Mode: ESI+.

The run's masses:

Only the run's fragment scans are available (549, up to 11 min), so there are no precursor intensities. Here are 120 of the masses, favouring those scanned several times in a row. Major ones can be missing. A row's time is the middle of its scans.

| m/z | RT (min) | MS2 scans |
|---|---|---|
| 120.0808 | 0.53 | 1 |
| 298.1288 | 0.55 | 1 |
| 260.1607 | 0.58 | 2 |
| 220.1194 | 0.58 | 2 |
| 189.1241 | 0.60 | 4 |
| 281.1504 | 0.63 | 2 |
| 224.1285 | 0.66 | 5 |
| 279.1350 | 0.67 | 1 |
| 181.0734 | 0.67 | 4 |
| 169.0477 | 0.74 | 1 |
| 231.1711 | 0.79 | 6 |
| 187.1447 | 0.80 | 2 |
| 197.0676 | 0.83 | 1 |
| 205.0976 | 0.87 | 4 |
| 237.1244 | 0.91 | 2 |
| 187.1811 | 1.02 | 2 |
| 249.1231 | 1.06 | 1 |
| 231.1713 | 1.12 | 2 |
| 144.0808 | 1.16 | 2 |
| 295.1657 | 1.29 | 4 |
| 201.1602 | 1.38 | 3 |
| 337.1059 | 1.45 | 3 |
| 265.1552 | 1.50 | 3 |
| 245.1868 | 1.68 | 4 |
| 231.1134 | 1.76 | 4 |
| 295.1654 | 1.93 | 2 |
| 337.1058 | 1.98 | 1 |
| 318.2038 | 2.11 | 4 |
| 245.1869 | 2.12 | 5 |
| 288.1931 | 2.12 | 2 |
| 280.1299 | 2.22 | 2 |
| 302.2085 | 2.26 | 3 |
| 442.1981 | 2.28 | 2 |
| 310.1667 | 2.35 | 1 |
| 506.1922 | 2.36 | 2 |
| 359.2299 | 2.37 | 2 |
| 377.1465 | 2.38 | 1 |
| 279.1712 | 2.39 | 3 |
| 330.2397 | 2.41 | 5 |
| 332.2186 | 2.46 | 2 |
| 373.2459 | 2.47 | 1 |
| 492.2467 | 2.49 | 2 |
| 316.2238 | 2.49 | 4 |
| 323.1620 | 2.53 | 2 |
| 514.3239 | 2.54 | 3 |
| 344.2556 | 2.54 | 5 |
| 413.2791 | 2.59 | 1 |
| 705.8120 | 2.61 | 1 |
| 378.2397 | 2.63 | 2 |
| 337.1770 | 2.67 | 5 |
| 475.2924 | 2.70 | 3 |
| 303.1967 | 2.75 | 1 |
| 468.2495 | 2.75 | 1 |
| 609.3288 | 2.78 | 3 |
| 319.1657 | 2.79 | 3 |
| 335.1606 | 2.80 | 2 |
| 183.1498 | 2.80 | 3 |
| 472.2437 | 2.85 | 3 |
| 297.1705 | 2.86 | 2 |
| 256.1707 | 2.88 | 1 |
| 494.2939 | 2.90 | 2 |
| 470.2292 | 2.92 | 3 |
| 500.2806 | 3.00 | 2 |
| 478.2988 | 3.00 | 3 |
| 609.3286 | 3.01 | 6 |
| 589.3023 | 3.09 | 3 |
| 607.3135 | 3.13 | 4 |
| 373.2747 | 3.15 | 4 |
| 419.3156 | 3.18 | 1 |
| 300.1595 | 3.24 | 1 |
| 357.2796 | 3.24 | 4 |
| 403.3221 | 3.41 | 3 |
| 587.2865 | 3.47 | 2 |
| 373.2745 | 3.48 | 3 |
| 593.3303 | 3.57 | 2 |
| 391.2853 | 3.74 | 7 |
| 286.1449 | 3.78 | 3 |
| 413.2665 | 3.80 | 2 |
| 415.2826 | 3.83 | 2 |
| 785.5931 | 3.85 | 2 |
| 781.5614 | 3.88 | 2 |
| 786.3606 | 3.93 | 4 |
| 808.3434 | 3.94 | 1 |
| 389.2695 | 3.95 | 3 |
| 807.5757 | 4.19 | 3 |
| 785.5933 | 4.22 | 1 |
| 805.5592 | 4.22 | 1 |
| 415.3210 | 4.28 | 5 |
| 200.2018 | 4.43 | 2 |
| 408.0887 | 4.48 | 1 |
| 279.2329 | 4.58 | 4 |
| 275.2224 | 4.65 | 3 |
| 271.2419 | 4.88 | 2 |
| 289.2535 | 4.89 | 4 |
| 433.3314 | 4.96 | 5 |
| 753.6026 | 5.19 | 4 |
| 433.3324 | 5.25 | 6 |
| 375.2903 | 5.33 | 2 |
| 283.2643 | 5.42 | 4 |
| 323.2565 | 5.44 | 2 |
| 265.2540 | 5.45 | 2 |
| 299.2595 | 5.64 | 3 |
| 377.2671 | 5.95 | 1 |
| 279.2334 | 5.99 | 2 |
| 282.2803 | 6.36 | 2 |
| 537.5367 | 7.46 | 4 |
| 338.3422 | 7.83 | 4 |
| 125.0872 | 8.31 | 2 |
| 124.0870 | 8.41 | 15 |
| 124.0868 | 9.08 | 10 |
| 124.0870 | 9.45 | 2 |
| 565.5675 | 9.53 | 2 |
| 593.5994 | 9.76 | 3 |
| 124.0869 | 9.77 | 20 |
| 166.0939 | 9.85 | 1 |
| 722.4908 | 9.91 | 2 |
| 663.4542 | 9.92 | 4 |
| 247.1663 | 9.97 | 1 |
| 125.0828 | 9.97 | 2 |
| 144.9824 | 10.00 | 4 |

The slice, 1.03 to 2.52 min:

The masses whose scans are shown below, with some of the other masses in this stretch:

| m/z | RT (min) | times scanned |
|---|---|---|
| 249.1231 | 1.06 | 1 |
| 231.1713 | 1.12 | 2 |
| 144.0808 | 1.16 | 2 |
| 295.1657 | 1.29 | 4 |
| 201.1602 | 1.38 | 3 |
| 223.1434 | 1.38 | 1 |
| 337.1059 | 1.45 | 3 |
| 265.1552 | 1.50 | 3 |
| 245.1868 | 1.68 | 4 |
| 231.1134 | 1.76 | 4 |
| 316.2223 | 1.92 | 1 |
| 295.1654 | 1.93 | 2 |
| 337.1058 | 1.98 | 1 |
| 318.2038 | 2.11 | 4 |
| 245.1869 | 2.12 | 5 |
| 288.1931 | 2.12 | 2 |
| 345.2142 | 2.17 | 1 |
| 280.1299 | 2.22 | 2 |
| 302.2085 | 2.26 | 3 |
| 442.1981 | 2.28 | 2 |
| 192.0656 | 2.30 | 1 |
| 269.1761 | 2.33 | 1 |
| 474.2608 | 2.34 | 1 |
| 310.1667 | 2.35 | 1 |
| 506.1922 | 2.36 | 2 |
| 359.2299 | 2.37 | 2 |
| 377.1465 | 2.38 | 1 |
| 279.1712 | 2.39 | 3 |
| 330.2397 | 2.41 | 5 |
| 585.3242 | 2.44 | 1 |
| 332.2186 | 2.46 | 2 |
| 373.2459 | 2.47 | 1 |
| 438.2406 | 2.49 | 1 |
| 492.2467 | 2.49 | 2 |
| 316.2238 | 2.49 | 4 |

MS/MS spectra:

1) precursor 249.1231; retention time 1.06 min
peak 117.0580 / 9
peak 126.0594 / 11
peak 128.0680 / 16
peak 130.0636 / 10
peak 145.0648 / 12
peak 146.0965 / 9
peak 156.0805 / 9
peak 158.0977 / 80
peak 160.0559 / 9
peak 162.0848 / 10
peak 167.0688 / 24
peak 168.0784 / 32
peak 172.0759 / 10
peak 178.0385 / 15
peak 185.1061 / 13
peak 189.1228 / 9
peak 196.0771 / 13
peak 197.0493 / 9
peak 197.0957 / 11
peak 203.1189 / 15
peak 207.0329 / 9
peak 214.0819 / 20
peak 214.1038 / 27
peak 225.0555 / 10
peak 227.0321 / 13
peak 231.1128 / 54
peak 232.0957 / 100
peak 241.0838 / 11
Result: Likely formula C13H16N2O3 ([M+H]+, ion C13H17N2O3+). Estimated probability 0.77.
Peak assignments: 145.0648 = C10H9O+; 146.0965 = C10H12N+; 156.0805 = C11H10N+ (loss of C2H7NO3); 168.0784 = C9H12O3+•; 172.0759 = C11H10NO+ (loss of C2H7NO2); 178.0385 = C8H6N2O3+•; 185.1061 = C12H13N2+ (loss of CH2O2 + H2O); 196.0771 = C13H10NO+ (loss of 2 H2O + NH3); 203.1189 = C12H15N2O+ (loss of CH2O2); 231.1128 = C13H15N2O2+ (loss of H2O); 232.0957 = C13H14NO3+ (loss of NH3)

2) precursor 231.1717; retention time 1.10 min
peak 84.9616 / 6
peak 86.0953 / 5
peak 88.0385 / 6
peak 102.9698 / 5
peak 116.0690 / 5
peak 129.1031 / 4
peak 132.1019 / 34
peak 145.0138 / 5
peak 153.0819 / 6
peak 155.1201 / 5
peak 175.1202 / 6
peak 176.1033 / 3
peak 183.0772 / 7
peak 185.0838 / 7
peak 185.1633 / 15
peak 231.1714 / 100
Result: Ion formula C11H23N2O3+; adduct and structure open. A better scan would help confirm this.

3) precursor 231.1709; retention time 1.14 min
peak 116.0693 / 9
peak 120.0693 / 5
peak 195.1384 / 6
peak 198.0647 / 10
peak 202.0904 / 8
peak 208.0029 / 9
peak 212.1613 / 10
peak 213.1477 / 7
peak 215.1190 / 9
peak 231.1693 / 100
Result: Tentative composition C11H23N2O3+. A better scan would help confirm this.

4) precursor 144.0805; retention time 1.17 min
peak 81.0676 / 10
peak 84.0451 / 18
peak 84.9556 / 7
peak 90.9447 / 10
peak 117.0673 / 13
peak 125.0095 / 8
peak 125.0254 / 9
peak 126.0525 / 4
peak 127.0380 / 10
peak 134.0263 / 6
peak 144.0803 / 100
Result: Tentative composition C10H10N+. A better scan would help confirm this.

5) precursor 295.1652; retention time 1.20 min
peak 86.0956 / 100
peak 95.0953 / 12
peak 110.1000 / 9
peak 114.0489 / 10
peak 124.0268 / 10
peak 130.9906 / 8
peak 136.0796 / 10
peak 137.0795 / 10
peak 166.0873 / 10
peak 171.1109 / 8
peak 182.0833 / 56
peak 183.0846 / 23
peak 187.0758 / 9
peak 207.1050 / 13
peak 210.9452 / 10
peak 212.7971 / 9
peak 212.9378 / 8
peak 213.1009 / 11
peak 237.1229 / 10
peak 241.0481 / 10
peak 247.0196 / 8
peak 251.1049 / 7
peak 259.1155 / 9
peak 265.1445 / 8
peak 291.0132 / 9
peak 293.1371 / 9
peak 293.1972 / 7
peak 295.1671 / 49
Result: Tentative composition C15H23N2O4+. Estimated probability 0.69. Class: Carboxylic acids and derivatives.
Peak assignments: 86.0956 = C5H12N+; 124.0268 = C5H4N2O2+•; 166.0873 = C9H12NO2+; 182.0833 = C12H10N2+•; 187.0758 = C12H11O2+; 207.1050 = C15H13N+•; 213.1009 = C13H13N2O+; 237.1229 = C12H17N2O3+ (loss of C3H6O); 295.1671 = C15H23N2O4+ precursor
Ranked candidates for C15H22N2O4 [M+H]+: H-Leu-Tyr-OH, CC(C)CC(N)C(=O)NC(Cc1ccc(O)cc1)C(=O)O: 0.16; Ile-Tyr, CCC(C)C(N)C(=O)NC(Cc1ccc(O)cc1)C(=O)O: 0.06; other: 0.78

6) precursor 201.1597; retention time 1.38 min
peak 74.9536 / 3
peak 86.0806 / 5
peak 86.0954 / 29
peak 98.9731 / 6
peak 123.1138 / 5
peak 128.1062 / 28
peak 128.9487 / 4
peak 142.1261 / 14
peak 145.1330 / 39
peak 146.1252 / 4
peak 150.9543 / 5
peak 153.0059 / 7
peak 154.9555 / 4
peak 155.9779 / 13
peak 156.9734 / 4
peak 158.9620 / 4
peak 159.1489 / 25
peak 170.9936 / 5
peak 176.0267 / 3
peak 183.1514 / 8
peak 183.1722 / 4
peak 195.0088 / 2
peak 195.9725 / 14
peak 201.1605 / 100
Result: Likely formula C10H20N2O2 ([M+H]+, ion C10H21N2O2+). A better scan would help confirm this. Estimated probability 0.89.
Peak assignments: 86.0954 = C5H12N+; 128.1062 = C7H14NO+ (loss of C3H7NO); 145.1330 = C7H17N2O+ (loss of C3H4O); 159.1489 = C8H19N2O+ (loss of C2H2O); 201.1605 = C10H21N2O2+ precursor
Ranked candidates for C10H20N2O2 [M+H]+: CCC(=O)NCCCCCNC(C)=O (in silico): 0.10; other: 0.90

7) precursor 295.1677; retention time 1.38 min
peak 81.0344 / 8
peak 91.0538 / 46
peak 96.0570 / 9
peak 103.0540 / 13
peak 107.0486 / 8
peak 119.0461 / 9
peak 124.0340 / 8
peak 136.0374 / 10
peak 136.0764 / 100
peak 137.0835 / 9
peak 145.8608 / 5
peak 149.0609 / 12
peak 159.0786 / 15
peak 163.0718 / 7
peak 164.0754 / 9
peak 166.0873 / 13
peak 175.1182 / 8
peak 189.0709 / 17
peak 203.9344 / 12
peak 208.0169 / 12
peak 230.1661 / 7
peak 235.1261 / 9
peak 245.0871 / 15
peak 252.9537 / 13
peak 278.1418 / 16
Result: Likely formula C15H22N2O4 ([M+H]+, ion C15H23N2O4+). Estimated probability 0.89. Class: Carboxylic acids and derivatives. A better scan would help confirm this.
Peak assignments: 81.0344 = C5H5O+; 91.0538 = C7H7+; 103.0540 = C8H7+; 107.0486 = C7H7O+; 119.0461 = C3H7N2O3+; 136.0764 = C8H10NO+; 163.0718 = C5H11N2O4+; 166.0873 = C9H12NO2+
Ranked candidates for C15H22N2O4 [M+H]+: H-Tyr-Ile-OH, CCC(C)C(NC(=O)C(N)Cc1ccc(O)cc1)C(=O)O: 0.14; H-Tyr-Leu-OH, CC(C)CC(NC(=O)C(N)Cc1ccc(O)cc1)C(=O)O: 0.06; CCCCC(NC(=O)C(N)Cc1ccc(O)cc1)C(=O)O: 0.03; other: 0.77

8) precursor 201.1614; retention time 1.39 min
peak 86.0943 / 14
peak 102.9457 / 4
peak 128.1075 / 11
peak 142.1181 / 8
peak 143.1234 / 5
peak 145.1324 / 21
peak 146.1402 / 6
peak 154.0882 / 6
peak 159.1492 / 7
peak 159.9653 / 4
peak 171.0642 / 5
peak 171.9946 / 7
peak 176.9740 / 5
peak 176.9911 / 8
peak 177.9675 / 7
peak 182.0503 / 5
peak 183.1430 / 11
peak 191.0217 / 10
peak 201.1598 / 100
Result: Ion formula C10H21N2O2+; adduct and structure open. A better scan would help confirm this.

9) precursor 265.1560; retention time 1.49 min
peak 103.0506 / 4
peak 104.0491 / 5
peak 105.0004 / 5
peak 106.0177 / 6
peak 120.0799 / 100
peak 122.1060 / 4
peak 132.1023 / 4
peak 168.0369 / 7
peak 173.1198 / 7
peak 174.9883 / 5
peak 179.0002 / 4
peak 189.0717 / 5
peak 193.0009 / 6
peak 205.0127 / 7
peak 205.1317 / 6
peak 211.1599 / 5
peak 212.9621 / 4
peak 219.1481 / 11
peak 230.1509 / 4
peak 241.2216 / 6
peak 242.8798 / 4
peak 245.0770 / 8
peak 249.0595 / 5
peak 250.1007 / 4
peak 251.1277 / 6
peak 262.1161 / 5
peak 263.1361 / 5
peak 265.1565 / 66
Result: Likely formula C14H20N2O3 ([M+H]+, ion C14H21N2O3+). A better scan would help confirm this. Estimated probability 0.84.
Peak assignments: 104.0491 = C7H6N+; 120.0799 = C8H10N+; 219.1481 = C13H19N2O+ (loss of CH2O2); 265.1565 = C14H21N2O3+ precursor
Ranked candidates for C14H20N2O3 [M+H]+: Phenylalanylvaline, CC(C)C(NC(=O)C(N)Cc1ccccc1)C(=O)O: 0.15; other: 0.85

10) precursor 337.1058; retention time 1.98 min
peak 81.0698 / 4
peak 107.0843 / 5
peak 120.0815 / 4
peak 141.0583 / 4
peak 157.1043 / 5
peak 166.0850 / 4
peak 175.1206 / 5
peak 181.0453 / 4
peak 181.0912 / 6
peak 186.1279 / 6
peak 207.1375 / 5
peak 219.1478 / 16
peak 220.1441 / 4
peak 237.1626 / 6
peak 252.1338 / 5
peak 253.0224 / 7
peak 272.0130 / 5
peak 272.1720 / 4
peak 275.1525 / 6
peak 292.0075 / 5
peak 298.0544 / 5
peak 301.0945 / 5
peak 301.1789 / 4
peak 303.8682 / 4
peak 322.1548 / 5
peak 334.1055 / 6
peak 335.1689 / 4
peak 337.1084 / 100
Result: Small ions: 120.0815 C8H10N+, 81.0698 C6H9+.

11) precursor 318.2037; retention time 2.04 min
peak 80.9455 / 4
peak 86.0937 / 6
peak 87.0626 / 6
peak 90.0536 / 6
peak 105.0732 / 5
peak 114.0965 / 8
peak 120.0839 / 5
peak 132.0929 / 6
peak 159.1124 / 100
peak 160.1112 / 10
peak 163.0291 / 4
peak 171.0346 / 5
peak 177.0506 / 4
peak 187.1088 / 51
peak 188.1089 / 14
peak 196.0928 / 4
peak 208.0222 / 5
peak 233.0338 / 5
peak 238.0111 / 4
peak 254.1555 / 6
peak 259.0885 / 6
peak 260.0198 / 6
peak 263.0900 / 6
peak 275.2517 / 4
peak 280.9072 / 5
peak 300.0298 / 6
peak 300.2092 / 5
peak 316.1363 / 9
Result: Tentative composition C14H28N3O5+. A better scan would help confirm this. Estimated probability 0.77.
Peak assignments: 159.1124 = C7H15N2O2+; 160.1112 = C11H14N+; 177.0506 = C5H9N2O5+; 187.1088 = C8H15N2O3+
Ranked candidates for C14H27N3O5 [M+H]+: Ser-Ile-Val, CCC(C)C(NC(=O)C(N)CO)C(=O)NC(C(=O)O)C(C)C: 0.23; Ser-Leu-Val, CC(C)CC(NC(=O)C(N)CO)C(=O)NC(C(=O)O)C(C)C: 0.12; Leu-Ser-Val, CC(C)CC(N)C(=O)NC(CO)C(=O)NC(C(=O)O)C(C)C: 0.04; other: 0.61

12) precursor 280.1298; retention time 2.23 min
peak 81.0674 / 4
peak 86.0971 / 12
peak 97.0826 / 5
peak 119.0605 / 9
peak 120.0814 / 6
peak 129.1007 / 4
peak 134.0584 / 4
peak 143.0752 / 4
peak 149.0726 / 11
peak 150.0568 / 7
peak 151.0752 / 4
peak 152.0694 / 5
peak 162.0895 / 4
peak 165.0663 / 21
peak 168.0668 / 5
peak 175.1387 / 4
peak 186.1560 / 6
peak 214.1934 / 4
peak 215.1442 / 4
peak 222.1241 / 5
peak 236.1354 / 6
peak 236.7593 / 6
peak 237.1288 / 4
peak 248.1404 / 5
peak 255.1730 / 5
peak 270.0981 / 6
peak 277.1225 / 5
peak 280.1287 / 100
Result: Small ions: 120.0814 C8H10N+, 119.0605 C7H7N2+, 86.0971 C5H12N+.

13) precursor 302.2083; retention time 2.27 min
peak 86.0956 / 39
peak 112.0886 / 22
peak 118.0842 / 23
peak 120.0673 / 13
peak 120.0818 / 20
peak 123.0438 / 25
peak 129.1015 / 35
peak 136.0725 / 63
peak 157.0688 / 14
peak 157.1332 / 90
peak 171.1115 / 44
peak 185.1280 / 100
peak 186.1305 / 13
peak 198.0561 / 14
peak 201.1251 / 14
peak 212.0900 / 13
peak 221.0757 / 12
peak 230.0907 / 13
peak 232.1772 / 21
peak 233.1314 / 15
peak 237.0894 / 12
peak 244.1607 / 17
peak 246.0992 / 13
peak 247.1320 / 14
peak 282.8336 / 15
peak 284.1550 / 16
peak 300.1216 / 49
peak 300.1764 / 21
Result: Likely formula C14H27N3O4 ([M+H]+, ion C14H28N3O4+). A better scan would help confirm this. Estimated probability 0.83.
Peak assignments: 86.0956 = C5H12N+; 120.0673 = C7H8N2+•; 120.0818 = C8H10N+; 123.0438 = C7H7O2+; 129.1015 = C6H13N2O+; 136.0725 = C3H10N3O3+; 157.1332 = C8H17N2O+; 185.1280 = C9H17N2O2+; 201.1251 = C12H15N3+•
Ranked candidates for C14H27N3O4 [M+H]+: Ala-Leu-Val, CC(C)CC(NC(=O)C(C)N)C(=O)NC(C(=O)O)C(C)C: 0.15; Ala-Ile-Val, CCC(C)C(NC(=O)C(C)N)C(=O)NC(C(=O)O)C(C)C: 0.08; Ala-Val-Leu, CC(C)CC(NC(=O)C(NC(=O)C(C)N)C(C)C)C(=O)O: 0.03; other: 0.74

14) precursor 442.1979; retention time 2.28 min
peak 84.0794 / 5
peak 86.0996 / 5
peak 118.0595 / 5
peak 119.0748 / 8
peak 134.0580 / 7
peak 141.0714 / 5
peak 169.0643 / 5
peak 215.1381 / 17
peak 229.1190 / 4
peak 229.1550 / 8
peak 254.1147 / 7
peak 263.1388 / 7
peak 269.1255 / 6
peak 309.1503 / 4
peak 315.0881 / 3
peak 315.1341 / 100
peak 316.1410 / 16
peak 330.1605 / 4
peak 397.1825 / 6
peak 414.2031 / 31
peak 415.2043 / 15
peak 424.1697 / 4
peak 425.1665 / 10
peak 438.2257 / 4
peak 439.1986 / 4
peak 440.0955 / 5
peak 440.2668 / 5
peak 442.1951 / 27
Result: Tentative composition C23H28N3O6+. Estimated probability 0.54.
Peak assignments: 169.0643 = C12H9O+; 215.1381 = C10H19N2O3+; 229.1190 = C10H17N2O4+; 229.1550 = C11H21N2O3+; 254.1147 = C11H16N3O4+; 263.1388 = C14H19N2O3+; 315.1341 = C17H19N2O4+; 316.1410 = C17H20N2O4+•; 414.2031 = C22H28N3O5+ (loss of CO); 442.1951 = C23H28N3O6+ precursor

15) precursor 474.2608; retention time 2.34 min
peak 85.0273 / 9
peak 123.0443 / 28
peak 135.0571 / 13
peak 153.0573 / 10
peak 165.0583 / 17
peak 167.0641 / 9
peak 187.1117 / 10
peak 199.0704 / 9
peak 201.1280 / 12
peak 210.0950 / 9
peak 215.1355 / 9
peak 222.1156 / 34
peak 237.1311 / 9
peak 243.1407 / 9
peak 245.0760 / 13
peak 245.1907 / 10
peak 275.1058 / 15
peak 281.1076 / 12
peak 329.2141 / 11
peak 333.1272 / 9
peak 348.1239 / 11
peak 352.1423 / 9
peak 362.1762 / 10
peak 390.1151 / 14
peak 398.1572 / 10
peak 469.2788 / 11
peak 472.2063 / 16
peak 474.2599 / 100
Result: Tentatively Di-dihydrocaffeoyl spermidine, O=C(CCc1ccc(O)c(O)c1)NCCCCNCCCNC(=O)CCc1ccc(O)c(O)c1 or a related isomer (C25H35N3O6, [M+H]+). A better scan would help confirm this. Estimated probability 0.66.
Peak assignments: 123.0443 = C7H7O2+; 153.0573 = C11H7N+•; 165.0583 = C12H7N+•; 187.1117 = C13H15O+; 199.0704 = C8H11N2O4+; 201.1280 = C14H17O+; 222.1156 = C15H14N2+•; 245.0760 = C9H13N2O6+; 245.1907 = C17H25O+; 329.2141 = C24H27N+•; 362.1762 = C23H24NO3+; 474.2599 = C25H36N3O6+ precursor
Ranked candidates for C25H35N3O6 [M+H]+: Di-dihydrocaffeoyl spermidine, O=C(CCc1ccc(O)c(O)c1)NCCCCNCCCNC(=O)CCc1ccc(O)c(O)c1: 0.16; other: 0.84

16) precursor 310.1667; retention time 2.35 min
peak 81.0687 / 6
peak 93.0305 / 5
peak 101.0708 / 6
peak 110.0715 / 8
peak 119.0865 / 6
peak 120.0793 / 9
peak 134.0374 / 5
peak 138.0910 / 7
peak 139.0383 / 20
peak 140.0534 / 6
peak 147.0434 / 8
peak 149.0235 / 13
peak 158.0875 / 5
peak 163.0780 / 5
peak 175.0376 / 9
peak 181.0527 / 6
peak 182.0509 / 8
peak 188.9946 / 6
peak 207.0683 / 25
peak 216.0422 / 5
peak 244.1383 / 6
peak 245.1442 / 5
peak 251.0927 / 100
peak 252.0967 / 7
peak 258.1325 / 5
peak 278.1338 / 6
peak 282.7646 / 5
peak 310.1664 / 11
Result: [M]+ of C16H24NO5; best candidate, uncertain: Sinapine, COc1cc(C=CC(=O)OCC[N+](C)(C)C)cc(OC)c1O. Estimated probability 0.58. Class: Cinnamic acids and derivatives.
Peak assignments: 119.0865 = C9H11+; 138.0910 = C8H12NO+; 139.0383 = C7H7O3+; 147.0434 = C9H7O2+; 149.0235 = C8H5O3+; 251.0927 = C13H15O5+ (loss of C3H9N); 258.1325 = C12H20NO5+ (loss of C4H4); 310.1664 = C16H24NO5+ precursor
Ranked candidates for C16H24NO5 [M]+: Sinapine, COc1cc(C=CC(=O)OCC[N+](C)(C)C)cc(OC)c1O: 0.58; COc1cc(C=CC(=O)OCC[N+](C)(C)C)c(OC)cc1O: 0.20; other: 0.22

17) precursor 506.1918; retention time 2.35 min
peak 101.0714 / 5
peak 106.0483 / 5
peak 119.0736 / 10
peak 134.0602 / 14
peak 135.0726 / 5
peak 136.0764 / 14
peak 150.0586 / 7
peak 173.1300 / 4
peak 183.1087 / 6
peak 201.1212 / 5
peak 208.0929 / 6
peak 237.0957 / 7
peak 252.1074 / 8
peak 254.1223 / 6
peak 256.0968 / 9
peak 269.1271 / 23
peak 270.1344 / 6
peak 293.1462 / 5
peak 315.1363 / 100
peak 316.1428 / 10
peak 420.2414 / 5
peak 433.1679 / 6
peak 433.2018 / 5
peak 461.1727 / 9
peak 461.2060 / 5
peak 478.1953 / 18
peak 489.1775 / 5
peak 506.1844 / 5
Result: Tentative composition C27H28N3O7+. A better scan would help confirm this. Estimated probability 0.75.
Peak assignments: 101.0714 = C4H9N2O+; 119.0736 = C8H9N+•; 134.0602 = C8H8NO+; 136.0764 = C8H10NO+; 208.0929 = C6H14N3O5+; 252.1074 = C9H18NO7+; 256.0968 = C15H14NO3+; 269.1271 = C16H17N2O2+; 270.1344 = C13H20NO5+; 316.1428 = C20H18N3O+; 461.1727 = C26H25N2O6+ (loss of CH3NO); 478.1953 = C26H28N3O6+ (loss of CO)

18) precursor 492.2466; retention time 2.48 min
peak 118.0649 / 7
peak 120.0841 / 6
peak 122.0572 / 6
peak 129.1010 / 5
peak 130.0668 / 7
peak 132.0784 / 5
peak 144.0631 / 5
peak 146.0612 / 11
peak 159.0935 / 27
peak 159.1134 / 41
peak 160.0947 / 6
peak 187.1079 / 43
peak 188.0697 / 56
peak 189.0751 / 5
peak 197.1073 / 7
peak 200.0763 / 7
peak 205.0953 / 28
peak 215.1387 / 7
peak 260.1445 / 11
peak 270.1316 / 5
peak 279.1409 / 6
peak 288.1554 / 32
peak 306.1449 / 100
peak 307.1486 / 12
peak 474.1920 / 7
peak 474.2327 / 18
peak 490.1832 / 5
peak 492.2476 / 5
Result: Likely formula C23H33N5O7 ([M+H]+, ion C23H34N5O7+). Estimated probability 0.95.
Peak assignments: 118.0649 = C8H8N+; 146.0612 = C9H8NO+; 159.1134 = C7H15N2O2+; 187.1079 = C8H15N2O3+; 188.0697 = C11H10NO2+; 197.1073 = C13H13N2+; 200.0763 = C5H14NO7+; 215.1387 = C10H19N2O3+; 260.1445 = C19H18N+; 288.1554 = C12H22N3O5+; 306.1449 = C15H20N3O4+; 474.2327 = C23H32N5O6+ (loss of H2O); 492.2476 = C23H34N5O7+ precursor
Ranked candidates for C23H33N5O7 [M+H]+: CC(C)C(NC(=O)C(N)CO)C(=O)NC(C(=O)NC(Cc1c[nH]c2ccccc12)C(=O)O)C(C)O (in silico): 0.18; other: 0.82

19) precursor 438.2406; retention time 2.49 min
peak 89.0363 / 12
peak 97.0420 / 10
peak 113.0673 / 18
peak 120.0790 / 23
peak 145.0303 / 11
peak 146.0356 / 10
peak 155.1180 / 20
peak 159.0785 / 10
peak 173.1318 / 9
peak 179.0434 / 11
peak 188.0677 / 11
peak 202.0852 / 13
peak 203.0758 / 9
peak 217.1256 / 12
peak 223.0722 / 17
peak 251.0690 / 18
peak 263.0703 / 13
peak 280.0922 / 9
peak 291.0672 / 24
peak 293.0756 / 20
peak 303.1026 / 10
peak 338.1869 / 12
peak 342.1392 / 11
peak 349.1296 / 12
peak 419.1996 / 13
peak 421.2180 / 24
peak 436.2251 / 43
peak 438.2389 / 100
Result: Unassigned.

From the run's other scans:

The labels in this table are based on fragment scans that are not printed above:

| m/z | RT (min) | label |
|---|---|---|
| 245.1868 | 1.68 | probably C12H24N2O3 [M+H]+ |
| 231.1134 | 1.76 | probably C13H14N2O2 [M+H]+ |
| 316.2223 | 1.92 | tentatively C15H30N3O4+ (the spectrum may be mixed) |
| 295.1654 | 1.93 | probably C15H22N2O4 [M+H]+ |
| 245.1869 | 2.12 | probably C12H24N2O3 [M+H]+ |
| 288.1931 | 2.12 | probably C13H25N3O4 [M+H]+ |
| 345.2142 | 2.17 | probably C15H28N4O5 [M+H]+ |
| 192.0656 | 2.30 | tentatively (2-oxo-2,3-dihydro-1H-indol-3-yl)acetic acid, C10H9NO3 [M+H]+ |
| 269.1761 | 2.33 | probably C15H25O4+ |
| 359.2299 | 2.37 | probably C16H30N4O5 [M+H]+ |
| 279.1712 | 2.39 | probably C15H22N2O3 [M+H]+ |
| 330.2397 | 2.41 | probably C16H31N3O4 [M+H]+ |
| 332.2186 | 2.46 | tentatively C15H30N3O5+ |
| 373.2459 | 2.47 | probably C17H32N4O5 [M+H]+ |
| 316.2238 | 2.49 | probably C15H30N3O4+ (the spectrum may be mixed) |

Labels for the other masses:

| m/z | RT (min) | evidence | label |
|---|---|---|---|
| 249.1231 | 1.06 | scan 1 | probably C13H16N2O3 [M+H]+ |
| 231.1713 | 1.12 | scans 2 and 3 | probably C11H23N2O3+ |
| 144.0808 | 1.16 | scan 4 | tentatively C10H10N+ |
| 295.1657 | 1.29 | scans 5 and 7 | probably C15H22N2O4 [M+H]+ |
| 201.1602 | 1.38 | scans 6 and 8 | probably C10H20N2O2 [M+H]+ |
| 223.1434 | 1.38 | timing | probably [M+Na]+ of the molecule that gives 201.1602 (C10H20N2O2) |
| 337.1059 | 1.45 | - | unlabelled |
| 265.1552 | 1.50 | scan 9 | probably C14H20N2O3 [M+H]+ |
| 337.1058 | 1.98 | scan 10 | unlabelled |
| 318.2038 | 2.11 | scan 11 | tentatively C14H28N3O5+ |
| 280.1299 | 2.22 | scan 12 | unlabelled |
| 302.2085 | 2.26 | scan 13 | probably C14H27N3O4 [M+H]+ |
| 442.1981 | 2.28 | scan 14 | tentatively C23H28N3O6+ |
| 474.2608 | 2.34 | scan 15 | tentatively Di-dihydrocaffeoyl spermidine or an isomer, C25H35N3O6 [M+H]+ |
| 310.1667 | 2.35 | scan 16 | tentatively Sinapine, C16H24NO5 [M]+ |
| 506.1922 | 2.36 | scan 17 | tentatively C27H28N3O7+ |
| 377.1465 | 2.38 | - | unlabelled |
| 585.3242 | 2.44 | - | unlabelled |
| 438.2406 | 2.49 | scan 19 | unlabelled |
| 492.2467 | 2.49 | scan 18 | probably C23H33N5O7 [M+H]+ |

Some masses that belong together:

- At 1.38 min, 2 masses probably come from one molecule, C10H20N2O2: 201.1602 [M+H]+ and 223.1434 [M+Na]+.